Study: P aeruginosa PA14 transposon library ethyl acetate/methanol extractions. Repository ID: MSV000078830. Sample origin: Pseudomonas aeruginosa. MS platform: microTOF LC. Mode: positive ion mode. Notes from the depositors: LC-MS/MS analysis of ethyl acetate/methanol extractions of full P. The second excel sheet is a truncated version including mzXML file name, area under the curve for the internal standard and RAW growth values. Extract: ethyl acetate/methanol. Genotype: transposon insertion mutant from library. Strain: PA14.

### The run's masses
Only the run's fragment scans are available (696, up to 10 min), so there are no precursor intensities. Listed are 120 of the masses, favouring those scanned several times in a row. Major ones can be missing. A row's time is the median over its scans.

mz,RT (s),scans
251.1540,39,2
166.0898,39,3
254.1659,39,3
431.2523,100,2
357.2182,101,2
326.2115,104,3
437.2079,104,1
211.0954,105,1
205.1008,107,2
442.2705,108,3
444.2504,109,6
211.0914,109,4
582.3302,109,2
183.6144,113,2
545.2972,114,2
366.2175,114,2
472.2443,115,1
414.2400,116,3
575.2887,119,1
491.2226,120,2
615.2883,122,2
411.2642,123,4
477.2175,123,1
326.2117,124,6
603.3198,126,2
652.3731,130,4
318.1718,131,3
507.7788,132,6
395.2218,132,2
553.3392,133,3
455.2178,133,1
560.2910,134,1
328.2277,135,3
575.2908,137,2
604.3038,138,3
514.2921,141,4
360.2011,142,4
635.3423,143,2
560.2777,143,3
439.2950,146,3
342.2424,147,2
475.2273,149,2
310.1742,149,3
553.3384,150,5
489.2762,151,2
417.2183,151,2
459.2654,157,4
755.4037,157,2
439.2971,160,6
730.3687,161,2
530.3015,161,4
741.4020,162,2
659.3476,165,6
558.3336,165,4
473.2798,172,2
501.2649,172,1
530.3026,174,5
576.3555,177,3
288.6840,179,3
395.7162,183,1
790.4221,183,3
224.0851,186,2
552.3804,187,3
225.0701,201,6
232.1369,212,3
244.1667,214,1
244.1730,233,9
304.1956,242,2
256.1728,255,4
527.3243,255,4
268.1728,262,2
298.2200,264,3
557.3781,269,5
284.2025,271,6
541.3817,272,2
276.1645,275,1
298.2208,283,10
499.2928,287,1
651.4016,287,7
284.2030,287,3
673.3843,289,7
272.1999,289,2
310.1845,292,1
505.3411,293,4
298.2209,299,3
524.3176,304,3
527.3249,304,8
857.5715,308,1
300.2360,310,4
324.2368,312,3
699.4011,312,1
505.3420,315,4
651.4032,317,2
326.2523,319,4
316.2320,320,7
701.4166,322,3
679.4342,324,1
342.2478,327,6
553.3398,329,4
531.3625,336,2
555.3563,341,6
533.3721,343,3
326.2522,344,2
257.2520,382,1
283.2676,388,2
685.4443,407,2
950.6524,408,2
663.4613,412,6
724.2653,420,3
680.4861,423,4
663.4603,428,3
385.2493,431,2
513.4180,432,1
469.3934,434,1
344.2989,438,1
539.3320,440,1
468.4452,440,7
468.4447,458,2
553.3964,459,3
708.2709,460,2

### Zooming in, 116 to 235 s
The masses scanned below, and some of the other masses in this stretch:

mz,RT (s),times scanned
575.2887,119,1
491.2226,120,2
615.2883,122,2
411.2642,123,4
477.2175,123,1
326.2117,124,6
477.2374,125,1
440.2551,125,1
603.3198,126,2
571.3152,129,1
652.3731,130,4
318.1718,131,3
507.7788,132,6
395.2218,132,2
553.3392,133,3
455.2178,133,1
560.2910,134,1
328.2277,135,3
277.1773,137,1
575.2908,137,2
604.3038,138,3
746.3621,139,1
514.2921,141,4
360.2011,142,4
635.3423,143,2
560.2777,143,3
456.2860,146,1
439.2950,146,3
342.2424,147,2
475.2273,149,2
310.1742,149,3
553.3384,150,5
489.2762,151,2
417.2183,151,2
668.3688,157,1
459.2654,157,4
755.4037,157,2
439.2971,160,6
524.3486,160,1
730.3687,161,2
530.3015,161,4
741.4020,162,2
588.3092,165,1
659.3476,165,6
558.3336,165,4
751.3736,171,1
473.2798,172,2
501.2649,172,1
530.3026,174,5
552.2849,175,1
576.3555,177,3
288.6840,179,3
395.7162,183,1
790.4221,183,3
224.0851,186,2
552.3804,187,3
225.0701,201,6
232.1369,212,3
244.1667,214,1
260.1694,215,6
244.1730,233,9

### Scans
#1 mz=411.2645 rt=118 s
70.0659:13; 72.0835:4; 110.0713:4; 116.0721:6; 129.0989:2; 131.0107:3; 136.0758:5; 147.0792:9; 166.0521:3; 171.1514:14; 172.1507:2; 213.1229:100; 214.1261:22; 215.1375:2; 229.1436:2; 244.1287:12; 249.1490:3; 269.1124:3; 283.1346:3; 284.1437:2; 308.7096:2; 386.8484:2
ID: Ion C20H35N4O5+, likely [M+H]+ of C20H34N4O5; structure open. A better scan would help confirm this.
Structure candidates for C20H34N4O5 [M+H]+, most likely first: CC(C)C(N)C(=O)NC(C(=O)N1CCCC1C(=O)N1CCCC1C(=O)O)C(C)C 0.49 | none of these 0.51
Annotated peaks: m/z 70.0659 C4H8N+ | m/z 116.0721 C5H10NO2+ | m/z 136.0758 C8H10NO+ | m/z 213.1229 C10H17N2O3+ | m/z 244.1287 C10H18N3O4+

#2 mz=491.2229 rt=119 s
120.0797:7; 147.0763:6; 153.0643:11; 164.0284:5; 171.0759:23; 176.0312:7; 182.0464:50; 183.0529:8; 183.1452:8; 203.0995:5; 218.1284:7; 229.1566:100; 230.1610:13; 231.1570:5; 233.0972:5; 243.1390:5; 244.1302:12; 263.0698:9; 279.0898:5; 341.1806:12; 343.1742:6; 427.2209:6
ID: Best ion formula, uncertain: C20H35N4O8S+.
Annotated peaks: m/z 120.0797 C8H10N+ | m/z 147.0763 C5H11N2O3+ | m/z 153.0643 C7H9N2O2+ | m/z 171.0759 C7H11N2O3+ | m/z 176.0312 C4H6N3O5+ | m/z 218.1284 C12H16N3O+ | m/z 231.1570 C12H23O4+ | m/z 244.1302 C10H18N3O4+ | m/z 279.0898 C11H19O6S+

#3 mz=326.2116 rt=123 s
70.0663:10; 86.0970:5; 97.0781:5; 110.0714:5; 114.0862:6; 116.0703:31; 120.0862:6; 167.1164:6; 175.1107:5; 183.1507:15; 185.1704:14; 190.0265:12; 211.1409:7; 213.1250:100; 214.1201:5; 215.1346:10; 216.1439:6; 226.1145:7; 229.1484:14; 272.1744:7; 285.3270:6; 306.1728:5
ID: Best ion formula, uncertain: C16H28N3O4+. A better scan would help confirm this.
Structure candidates for C16H27N3O4 [M+H]+, most likely first: Ile-Pro-Pro, CCC(C)C(N)C(=O)N1CCCC1C(=O)N1CCCC1C(=O)O 0.24 | Leu-Pro-Pro, CC(C)CC(N)C(=O)N1CCCC1C(=O)N1CCCC1C(=O)O 0.23 | none of these 0.53
Annotated peaks: m/z 70.0663 C4H8N+ | m/z 86.0970 C5H12N+ | m/z 110.0714 C5H8N3+ | m/z 116.0703 C5H10NO2+ | m/z 167.1164 C9H15N2O+ | m/z 175.1107 C12H15O+ | m/z 183.1507 C10H19N2O+ | m/z 272.1744 C16H22N3O+ (3 H2O lost)

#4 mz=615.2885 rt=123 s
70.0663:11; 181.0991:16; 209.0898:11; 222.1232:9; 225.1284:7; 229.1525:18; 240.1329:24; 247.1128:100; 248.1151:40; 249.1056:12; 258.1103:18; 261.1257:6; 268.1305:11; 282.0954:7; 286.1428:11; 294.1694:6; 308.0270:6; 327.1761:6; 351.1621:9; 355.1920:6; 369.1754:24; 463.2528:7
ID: Ion C26H43N6O9S+, likely [M+H]+ of C26H42N6O9S; structure open. A better scan would help confirm this.
Structure candidates for C26H42N6O9S [M+H]+, most likely first: CSCCC(NC(=O)C1CCCN1C(=O)C(CCC(=O)O)NC(=O)C(CCCCN)NC(=O)C1CCC(=O)N1)C(=O)O (in silico) 0.17 | none of these 0.83
Annotated peaks: m/z 70.0663 C4H8N+ | m/z 222.1232 C11H16N3O2+ | m/z 229.1525 C11H21N2O3+

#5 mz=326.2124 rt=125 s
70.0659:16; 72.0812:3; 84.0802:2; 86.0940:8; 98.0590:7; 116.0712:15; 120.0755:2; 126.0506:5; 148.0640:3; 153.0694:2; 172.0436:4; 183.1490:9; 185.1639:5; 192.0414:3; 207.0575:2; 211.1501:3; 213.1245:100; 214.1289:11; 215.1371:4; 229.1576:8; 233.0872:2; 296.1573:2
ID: Best ion formula, uncertain: C21H28NO2+. A better scan would help confirm this. Some main peaks are unassigned, so the spectrum may be mixed.

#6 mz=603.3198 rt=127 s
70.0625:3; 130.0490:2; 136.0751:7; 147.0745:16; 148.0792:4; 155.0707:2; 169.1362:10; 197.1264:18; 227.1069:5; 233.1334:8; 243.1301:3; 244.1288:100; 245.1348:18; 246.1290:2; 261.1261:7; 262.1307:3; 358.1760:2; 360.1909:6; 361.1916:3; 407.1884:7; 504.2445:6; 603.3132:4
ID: Likely CC(C)C(N)C(=O)N1CCCC1C(=O)NC(Cc1ccc(O)cc1)C(=O)N1CCCC1C(=O)NC(CCC(N)=O)C(=O)O or a close isomer (C29H42N6O8, [M+H]+). Class: Polypeptides.
Annotated peaks: m/z 136.0751 C8H10NO+ | m/z 227.1069 C15H15O2+ | m/z 244.1288 C10H18N3O4+ | m/z 504.2445 C24H34N5O7+ (C5H9NO lost) | m/z 603.3132 precursor

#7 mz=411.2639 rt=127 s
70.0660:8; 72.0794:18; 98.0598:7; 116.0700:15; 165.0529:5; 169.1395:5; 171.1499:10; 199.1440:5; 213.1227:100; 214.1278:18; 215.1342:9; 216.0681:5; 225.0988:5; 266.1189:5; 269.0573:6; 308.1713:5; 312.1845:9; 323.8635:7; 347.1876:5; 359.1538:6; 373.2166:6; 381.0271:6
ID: Tentatively CC(C)C(N)C(=O)NC(C(=O)N1CCCC1C(=O)N1CCCC1C(=O)O)C(C)C or a related isomer (C20H34N4O5, [M+H]+).
Annotated peaks: m/z 70.0660 C4H8N+ | m/z 72.0794 C4H10N+ | m/z 98.0598 C5H8NO+ | m/z 116.0700 C5H10NO2+ | m/z 171.1499 C9H19N2O+ | m/z 199.1440 C10H19N2O2+ | m/z 213.1227 C10H17N2O3+ | m/z 225.0988 C9H13N4O3+

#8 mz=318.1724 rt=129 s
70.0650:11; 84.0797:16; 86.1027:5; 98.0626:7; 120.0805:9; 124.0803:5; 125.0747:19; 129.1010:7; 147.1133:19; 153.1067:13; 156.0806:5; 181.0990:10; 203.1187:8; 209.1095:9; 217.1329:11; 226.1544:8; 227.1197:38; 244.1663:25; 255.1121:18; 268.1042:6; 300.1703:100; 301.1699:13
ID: Best ion formula, uncertain: C18H24NO4+. A better scan would help confirm this. Some main peaks are unassigned, so the spectrum may be mixed.

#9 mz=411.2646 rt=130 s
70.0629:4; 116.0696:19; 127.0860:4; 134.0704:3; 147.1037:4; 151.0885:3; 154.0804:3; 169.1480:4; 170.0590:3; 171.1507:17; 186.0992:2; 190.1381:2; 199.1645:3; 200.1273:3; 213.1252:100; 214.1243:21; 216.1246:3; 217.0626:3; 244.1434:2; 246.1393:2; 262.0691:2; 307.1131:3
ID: Tentatively CC(C)C(N)C(=O)NC(C(=O)N1CCCC1C(=O)N1CCCC1C(=O)O)C(C)C or a related isomer (C20H34N4O5, [M+H]+). A better scan would help confirm this.
Annotated peaks: m/z 116.0696 C5H10NO2+ | m/z 171.1507 C9H19N2O+ | m/z 214.1243 C14H16NO+

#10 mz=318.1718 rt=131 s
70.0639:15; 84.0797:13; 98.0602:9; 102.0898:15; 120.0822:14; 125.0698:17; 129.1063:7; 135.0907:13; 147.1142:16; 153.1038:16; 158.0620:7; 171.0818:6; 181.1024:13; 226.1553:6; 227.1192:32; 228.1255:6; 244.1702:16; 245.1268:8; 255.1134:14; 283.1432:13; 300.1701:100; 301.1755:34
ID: Best ion formula, uncertain: C18H24NO4+. A better scan would help confirm this. Some main peaks are unassigned, so the spectrum may be mixed.

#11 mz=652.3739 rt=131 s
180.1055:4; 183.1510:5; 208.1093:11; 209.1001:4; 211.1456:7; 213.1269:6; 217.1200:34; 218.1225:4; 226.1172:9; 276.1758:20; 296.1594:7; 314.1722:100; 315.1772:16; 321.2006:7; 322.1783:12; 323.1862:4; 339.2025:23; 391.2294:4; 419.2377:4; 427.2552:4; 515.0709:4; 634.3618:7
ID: Ion C30H50N7O9+, likely [M+H]+ of C30H49N7O9; structure open. Class: Polypeptides.
Structure candidates for C30H49N7O9 [M+H]+, most likely first: CC(C)CC(NC(=O)C1CCCN1C(=O)C(N)CCC(N)=O)C(=O)N1CCCC1C(=O)N1CCCC1C(=O)NC(C(=O)O)C(C)O (in silico) 0.13 | none of these 0.87
Annotated peaks: m/z 183.1510 C10H19N2O+ | m/z 208.1093 C10H14N3O2+ | m/z 213.1269 C15H17O+ | m/z 634.3618 C30H48N7O8+ (H2O lost)

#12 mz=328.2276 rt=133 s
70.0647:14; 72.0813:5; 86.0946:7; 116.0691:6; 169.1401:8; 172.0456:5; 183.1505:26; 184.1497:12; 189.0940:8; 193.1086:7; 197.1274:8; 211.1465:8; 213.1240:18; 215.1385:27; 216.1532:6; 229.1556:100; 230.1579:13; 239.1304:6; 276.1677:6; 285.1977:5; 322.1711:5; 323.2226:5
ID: Best ion formula, uncertain: C16H30N3O4+. A better scan would help confirm this.
Structure candidates for C16H29N3O4 [M+H]+, most likely first: Diprotin B, CC(C)CC(NC(=O)C1CCCN1C(=O)C(N)C(C)C)C(=O)O 0.15 | CCC(C)C(NC(=O)C1CCCN1C(=O)C(N)C(C)C)C(=O)O 0.11 | Ile-Pro-Val, CCC(C)C(N)C(=O)N1CCCC1C(=O)NC(C(=O)O)C(C)C 0.05 | none of these 0.69
Annotated peaks: m/z 70.0647 C4H8N+ | m/z 72.0813 C4H10N+ | m/z 86.0946 C5H12N+ | m/z 116.0691 C5H10NO2+ | m/z 183.1505 C10H19N2O+ | m/z 197.1274 C10H17N2O2+ | m/z 211.1465 C11H19N2O2+ | m/z 213.1240 C10H17N2O3+ | m/z 215.1385 C10H19N2O3+ | m/z 229.1556 C11H21N2O3+ (C5H9NO lost) | m/z 239.1304 C13H19O4+ (C3H11N3 lost) | m/z 276.1677 C15H22N3O2+

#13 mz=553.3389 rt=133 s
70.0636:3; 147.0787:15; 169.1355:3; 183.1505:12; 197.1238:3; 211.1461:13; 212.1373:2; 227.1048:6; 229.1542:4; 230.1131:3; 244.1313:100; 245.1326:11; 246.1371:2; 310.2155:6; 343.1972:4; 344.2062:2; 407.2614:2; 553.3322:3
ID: Best ion formula, uncertain: C26H45N6O7+.
Structure candidates for C26H44N6O7 [M+H]+, most likely first: CC(C)CC(N)C(=O)N1CCCC1C(=O)NC(C(=O)N1CCCC1C(=O)NC(CCC(N)=O)C(=O)O)C(C)C 0.22 | none of these 0.78
Annotated peaks: m/z 183.1505 C10H19N2O+ | m/z 553.3322 precursor

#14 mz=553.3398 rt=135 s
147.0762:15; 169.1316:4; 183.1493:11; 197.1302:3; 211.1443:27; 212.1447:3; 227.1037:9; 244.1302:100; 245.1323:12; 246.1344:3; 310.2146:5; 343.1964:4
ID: Tentatively CC(C)CC(N)C(=O)N1CCCC1C(=O)NC(C(=O)N1CCCC1C(=O)NC(CCC(N)=O)C(=O)O)C(C)C or a related isomer (C26H44N6O7, [M+H]+).
Annotated peaks: m/z 147.0762 C5H11N2O3+ | m/z 183.1493 C10H19N2O+ | m/z 211.1443 C11H19N2O2+ | m/z 244.1302 C10H18N3O4+

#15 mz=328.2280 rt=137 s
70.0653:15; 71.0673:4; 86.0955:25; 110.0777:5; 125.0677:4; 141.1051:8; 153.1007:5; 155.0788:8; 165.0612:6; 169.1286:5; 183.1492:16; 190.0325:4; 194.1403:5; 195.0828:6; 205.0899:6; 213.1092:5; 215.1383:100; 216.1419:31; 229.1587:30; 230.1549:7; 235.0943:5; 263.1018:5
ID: Best ion formula, uncertain: C21H30NO2+. The call may need more than this one scan. Some main peaks are unassigned, so the spectrum may be mixed.

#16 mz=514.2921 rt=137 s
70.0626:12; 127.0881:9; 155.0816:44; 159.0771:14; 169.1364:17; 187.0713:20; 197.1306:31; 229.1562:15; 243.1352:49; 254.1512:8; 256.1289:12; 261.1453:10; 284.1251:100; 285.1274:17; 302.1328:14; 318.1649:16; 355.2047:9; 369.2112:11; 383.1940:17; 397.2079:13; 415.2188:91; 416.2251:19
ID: Ion C23H40N5O8+, likely [M+H]+ of C23H39N5O8; structure open. A better scan would help confirm this.
Annotated peaks: m/z 127.0881 C6H11N2O+ | m/z 155.0816 C7H11N2O2+ | m/z 159.0771 C6H11N2O3+ | m/z 187.0713 C7H11N2O4+ | m/z 256.1289 C11H18N3O4+ | m/z 284.1251 C12H18N3O5+ | m/z 369.2112 C17H29N4O5+ | m/z 397.2079 C18H29N4O6+ | m/z 415.2188 C18H31N4O7+ (C5H9NO lost)

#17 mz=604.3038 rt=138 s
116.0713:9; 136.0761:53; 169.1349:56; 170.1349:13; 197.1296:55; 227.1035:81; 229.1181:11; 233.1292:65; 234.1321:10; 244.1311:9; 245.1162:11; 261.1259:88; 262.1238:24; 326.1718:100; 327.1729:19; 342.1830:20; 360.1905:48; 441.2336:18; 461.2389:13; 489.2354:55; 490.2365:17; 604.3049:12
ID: Likely beta-casochemotide-1, CC(C)C(NC(=O)C1CCCN1C(=O)C(N)Cc1ccc(O)cc1)C(=O)NC(CCC(=O)O)C(=O)N1CCCC1C(=O)O or a close isomer (C29H41N5O9, [M+H]+). Class: Polypeptides.
Annotated peaks: m/z 116.0713 C5H10NO2+ | m/z 136.0761 C8H10NO+ | m/z 169.1349 C9H17N2O+ | m/z 197.1296 C10H17N2O2+ | m/z 227.1035 C10H15N2O4+ | m/z 229.1181 C10H17N2O4+ | m/z 233.1292 C13H17N2O2+ | m/z 245.1162 C15H17O3+ | m/z 262.1238 C18H16NO+ | m/z 489.2354 C24H33N4O7+

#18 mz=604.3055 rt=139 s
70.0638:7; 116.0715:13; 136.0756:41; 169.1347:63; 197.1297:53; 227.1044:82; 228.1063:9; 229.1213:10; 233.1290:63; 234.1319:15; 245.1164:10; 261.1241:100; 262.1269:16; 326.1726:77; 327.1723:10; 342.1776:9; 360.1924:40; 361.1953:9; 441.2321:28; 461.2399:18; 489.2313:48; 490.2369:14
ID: Tentatively beta-casochemotide-1, CC(C)C(NC(=O)C1CCCN1C(=O)C(N)Cc1ccc(O)cc1)C(=O)NC(CCC(=O)O)C(=O)N1CCCC1C(=O)O or a related isomer (C29H41N5O9, [M+H]+). A better scan would help confirm this.
Structure candidates for C29H41N5O9 [M+H]+, most likely first: beta-casochemotide-1, CC(C)C(NC(=O)C1CCCN1C(=O)C(N)Cc1ccc(O)cc1)C(=O)NC(CCC(=O)O)C(=O)N1CCCC1C(=O)O 0.37 | none of these 0.63
Annotated peaks: m/z 70.0638 C4H8N+ | m/z 116.0715 C5H10NO2+ | m/z 136.0756 C8H10NO+ | m/z 169.1347 C9H17N2O+ | m/z 197.1297 C10H17N2O2+ | m/z 229.1213 C15H17O2+ | m/z 233.1290 C13H17N2O2+ | m/z 245.1164 C15H17O3+ | m/z 261.1241 C14H17N2O3+ | m/z 489.2313 C24H33N4O7+

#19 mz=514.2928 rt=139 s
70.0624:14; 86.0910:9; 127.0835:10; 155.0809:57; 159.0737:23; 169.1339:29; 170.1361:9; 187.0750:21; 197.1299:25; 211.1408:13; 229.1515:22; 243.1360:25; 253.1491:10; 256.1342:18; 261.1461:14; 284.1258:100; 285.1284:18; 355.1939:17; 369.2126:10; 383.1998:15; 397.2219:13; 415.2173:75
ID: Ion C23H40N5O8+, likely [M+H]+ of C23H39N5O8; structure open. A better scan would help confirm this.
Annotated peaks: m/z 155.0809 C7H11N2O2+ | m/z 169.1339 C9H17N2O+ | m/z 187.0750 C12H11O2+ | m/z 197.1299 C10H17N2O2+ | m/z 211.1408 C6H19N4O4+ | m/z 253.1491 C8H21N4O5+ | m/z 256.1342 C16H18NO2+ | m/z 284.1258 C12H18N3O5+ | m/z 369.2126 C17H29N4O5+ | m/z 383.1998 C22H27N2O4+ | m/z 415.2173 C18H31N4O7+ (C5H9NO lost)

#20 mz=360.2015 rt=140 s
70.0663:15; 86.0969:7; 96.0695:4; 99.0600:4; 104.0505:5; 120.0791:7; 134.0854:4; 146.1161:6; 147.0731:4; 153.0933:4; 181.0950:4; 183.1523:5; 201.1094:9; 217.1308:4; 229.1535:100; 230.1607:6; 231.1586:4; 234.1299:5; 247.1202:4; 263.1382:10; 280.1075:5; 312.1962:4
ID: Best ion formula, uncertain: C17H30NO7+. The call may need more than this one scan.

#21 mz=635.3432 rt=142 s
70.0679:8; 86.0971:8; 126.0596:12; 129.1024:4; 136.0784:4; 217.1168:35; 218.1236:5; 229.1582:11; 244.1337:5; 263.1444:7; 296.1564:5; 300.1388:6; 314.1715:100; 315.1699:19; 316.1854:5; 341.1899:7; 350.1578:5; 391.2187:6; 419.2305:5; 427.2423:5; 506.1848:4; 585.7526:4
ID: Best ion formula, uncertain: C30H47N6O9+. A better scan would help confirm this.
Annotated peaks: m/z 86.0971 C5H12N+ | m/z 129.1024 C6H13N2O+ | m/z 218.1236 C7H16N5O3+ | m/z 229.1582 C16H21O+ | m/z 244.1337 C15H18NO2+ | m/z 296.1564 C9H22N5O6+ | m/z 506.1848 C22H28N5O9+

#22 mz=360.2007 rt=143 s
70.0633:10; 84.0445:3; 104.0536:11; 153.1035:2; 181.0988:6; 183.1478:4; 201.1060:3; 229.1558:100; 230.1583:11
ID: Best ion formula, uncertain: C24H26NO2+. May be an in-source fragment. Some main peaks are unassigned, so the spectrum may be mixed.

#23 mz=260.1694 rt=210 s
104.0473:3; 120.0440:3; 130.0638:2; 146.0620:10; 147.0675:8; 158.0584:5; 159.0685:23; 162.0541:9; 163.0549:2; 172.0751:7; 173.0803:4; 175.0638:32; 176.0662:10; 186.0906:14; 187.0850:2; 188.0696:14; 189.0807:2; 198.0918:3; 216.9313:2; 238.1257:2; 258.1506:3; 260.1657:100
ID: Probably not a sample metabolite as such: calcium adduct ion, CaC15H26N+.

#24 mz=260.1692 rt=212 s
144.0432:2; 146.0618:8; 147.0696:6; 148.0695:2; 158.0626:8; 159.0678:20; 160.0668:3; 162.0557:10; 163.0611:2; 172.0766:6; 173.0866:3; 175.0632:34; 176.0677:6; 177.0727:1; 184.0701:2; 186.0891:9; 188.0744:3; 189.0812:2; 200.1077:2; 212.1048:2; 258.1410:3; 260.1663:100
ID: Probably not a sample metabolite as such: calcium adduct ion, CaC15H26N+.

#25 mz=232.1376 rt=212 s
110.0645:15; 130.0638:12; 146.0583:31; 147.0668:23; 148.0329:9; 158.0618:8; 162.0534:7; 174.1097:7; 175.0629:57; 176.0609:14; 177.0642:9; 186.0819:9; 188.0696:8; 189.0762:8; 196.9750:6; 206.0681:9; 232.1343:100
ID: Probably not a sample metabolite as such: calcium adduct ion, CaC13H22N+. A better scan would help confirm this.

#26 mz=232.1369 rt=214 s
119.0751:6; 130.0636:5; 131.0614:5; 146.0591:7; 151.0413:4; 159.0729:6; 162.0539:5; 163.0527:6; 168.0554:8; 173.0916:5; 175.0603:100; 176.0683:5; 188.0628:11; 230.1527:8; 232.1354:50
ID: Composition C14H18NO2+; not identified further. Some main peaks are unassigned, so the spectrum may be mixed.

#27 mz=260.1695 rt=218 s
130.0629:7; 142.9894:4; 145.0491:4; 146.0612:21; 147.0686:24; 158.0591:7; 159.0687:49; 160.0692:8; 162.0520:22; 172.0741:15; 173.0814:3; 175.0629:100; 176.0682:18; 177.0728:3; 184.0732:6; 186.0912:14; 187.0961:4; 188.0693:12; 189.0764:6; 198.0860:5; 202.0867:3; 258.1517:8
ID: Probably not a sample metabolite as such: calcium adduct ion, CaC15H26N+.

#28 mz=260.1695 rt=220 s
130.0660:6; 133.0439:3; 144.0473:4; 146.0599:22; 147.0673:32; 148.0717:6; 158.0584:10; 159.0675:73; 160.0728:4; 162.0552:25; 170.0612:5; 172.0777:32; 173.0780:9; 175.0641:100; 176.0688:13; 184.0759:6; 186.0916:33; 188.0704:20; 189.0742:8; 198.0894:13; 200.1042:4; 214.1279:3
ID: Probably not a sample metabolite as such: calcium adduct ion, CaC15H26N+.

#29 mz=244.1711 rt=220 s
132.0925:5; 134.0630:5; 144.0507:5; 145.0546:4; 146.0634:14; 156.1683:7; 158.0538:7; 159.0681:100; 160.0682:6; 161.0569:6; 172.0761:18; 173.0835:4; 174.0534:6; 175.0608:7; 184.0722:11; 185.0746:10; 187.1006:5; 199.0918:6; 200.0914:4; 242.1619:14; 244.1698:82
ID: Ion C16H22NO+, likely [M+H]+ of C16H21NO; structure open.
Structure candidates for C16H21NO [M+H]+, most likely first: HHQ, CCCCCCCc1cc(=O)c2ccccc2[nH]1 0.13 | 2-(5-methylhexyl)-1H-quinolin-4-one, CC(C)CCCCc1cc(=O)c2ccccc2[nH]1 0.05 | 2-hexyl-3-methyl-1H-quinolin-4-one, CCCCCCc1[nH]c2ccccc2c(=O)c1C (in silico) 0.03 | none of these 0.79
Annotated peaks: m/z 172.0761 C11H10NO+ (C5H12 lost) | m/z 244.1698 precursor

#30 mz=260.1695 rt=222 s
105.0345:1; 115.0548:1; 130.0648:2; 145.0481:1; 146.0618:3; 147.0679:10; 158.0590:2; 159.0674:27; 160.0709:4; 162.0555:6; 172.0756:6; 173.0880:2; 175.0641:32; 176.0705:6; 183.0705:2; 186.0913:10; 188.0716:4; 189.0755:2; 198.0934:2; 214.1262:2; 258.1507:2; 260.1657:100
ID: Probably not a sample metabolite as such: calcium adduct ion, CaC15H26N+.

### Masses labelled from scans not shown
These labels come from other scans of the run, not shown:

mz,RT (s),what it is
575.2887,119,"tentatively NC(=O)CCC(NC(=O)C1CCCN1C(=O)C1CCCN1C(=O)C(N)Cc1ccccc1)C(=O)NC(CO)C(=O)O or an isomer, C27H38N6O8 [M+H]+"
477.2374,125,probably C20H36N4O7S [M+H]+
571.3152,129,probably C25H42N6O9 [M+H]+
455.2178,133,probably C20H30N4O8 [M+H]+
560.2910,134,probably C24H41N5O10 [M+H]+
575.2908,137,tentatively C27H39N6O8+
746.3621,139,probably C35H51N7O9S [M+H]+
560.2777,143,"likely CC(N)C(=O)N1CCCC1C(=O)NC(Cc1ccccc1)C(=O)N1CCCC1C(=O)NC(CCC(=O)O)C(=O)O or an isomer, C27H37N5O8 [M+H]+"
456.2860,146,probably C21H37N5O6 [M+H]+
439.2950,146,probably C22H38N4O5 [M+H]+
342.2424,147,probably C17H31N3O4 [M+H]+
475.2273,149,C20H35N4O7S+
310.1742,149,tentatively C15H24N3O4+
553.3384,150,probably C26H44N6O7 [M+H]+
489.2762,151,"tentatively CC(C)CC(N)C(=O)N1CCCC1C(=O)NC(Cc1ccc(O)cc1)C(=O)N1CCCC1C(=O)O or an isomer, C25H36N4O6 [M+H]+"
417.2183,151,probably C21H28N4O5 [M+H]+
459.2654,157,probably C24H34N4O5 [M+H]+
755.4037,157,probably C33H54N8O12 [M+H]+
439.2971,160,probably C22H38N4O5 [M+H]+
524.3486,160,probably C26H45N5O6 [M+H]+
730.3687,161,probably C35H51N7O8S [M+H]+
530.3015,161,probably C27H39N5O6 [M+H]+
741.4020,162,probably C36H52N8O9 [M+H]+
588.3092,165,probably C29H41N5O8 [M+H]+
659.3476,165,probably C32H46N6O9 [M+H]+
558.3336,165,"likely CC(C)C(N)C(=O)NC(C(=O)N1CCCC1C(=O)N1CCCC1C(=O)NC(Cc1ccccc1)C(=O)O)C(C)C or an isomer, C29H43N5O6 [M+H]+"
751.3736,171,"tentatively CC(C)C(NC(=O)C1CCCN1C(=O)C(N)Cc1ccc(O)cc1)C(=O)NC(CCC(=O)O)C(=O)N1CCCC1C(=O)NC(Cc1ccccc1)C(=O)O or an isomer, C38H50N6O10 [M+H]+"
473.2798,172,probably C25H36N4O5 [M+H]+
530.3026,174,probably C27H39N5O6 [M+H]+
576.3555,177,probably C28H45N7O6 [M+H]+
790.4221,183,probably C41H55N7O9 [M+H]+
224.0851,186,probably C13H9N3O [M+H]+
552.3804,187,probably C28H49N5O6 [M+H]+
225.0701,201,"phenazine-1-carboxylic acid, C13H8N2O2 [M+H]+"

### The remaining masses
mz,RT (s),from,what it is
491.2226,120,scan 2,tentatively C20H35N4O8S+
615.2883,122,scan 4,probably C26H42N6O9S [M+H]+
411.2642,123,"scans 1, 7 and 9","tentatively CC(C)C(N)C(=O)NC(C(=O)N1CCCC1C(=O)N1CCCC1C(=O)O)C(C)C or an isomer, C20H34N4O5 [M+H]+"
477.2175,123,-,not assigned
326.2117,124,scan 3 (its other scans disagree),tentatively C16H28N3O4+
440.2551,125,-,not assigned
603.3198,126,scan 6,"likely CC(C)C(N)C(=O)N1CCCC1C(=O)NC(Cc1ccc(O)cc1)C(=O)N1CCCC1C(=O)NC(CCC(N)=O)C(=O)O or an isomer, C29H42N6O8 [M+H]+"
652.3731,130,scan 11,probably C30H49N7O9 [M+H]+
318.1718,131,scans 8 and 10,tentatively C18H24NO4+ (the spectrum may be mixed)
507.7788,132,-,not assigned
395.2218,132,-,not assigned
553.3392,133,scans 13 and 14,"tentatively CC(C)CC(N)C(=O)N1CCCC1C(=O)NC(C(=O)N1CCCC1C(=O)NC(CCC(N)=O)C(=O)O)C(C)C or an isomer, C26H44N6O7 [M+H]+"
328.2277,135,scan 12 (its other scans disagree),tentatively C16H30N3O4+
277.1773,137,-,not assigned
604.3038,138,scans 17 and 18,"likely beta-casochemotide-1 or an isomer, C29H41N5O9 [M+H]+"
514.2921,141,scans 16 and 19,probably C23H39N5O8 [M+H]+
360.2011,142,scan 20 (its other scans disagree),tentatively C17H30NO7+
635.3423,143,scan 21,tentatively C30H47N6O9+
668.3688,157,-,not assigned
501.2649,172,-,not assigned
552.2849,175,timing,probably [M+Na]+ of the molecule that gives 530.3026 (C27H39N5O6)
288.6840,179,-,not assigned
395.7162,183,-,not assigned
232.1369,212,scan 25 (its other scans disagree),probably a calcium adduct ion
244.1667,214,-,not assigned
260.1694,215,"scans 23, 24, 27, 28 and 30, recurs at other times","probably a calcium adduct ion (perhaps background, or a peak's tail)"
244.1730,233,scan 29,probably C16H21NO [M+H]+

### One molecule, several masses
- At 174 s, 2 masses probably come from one molecule, C27H39N5O6: 530.3026 [M+H]+ and 552.2849 [M+Na]+.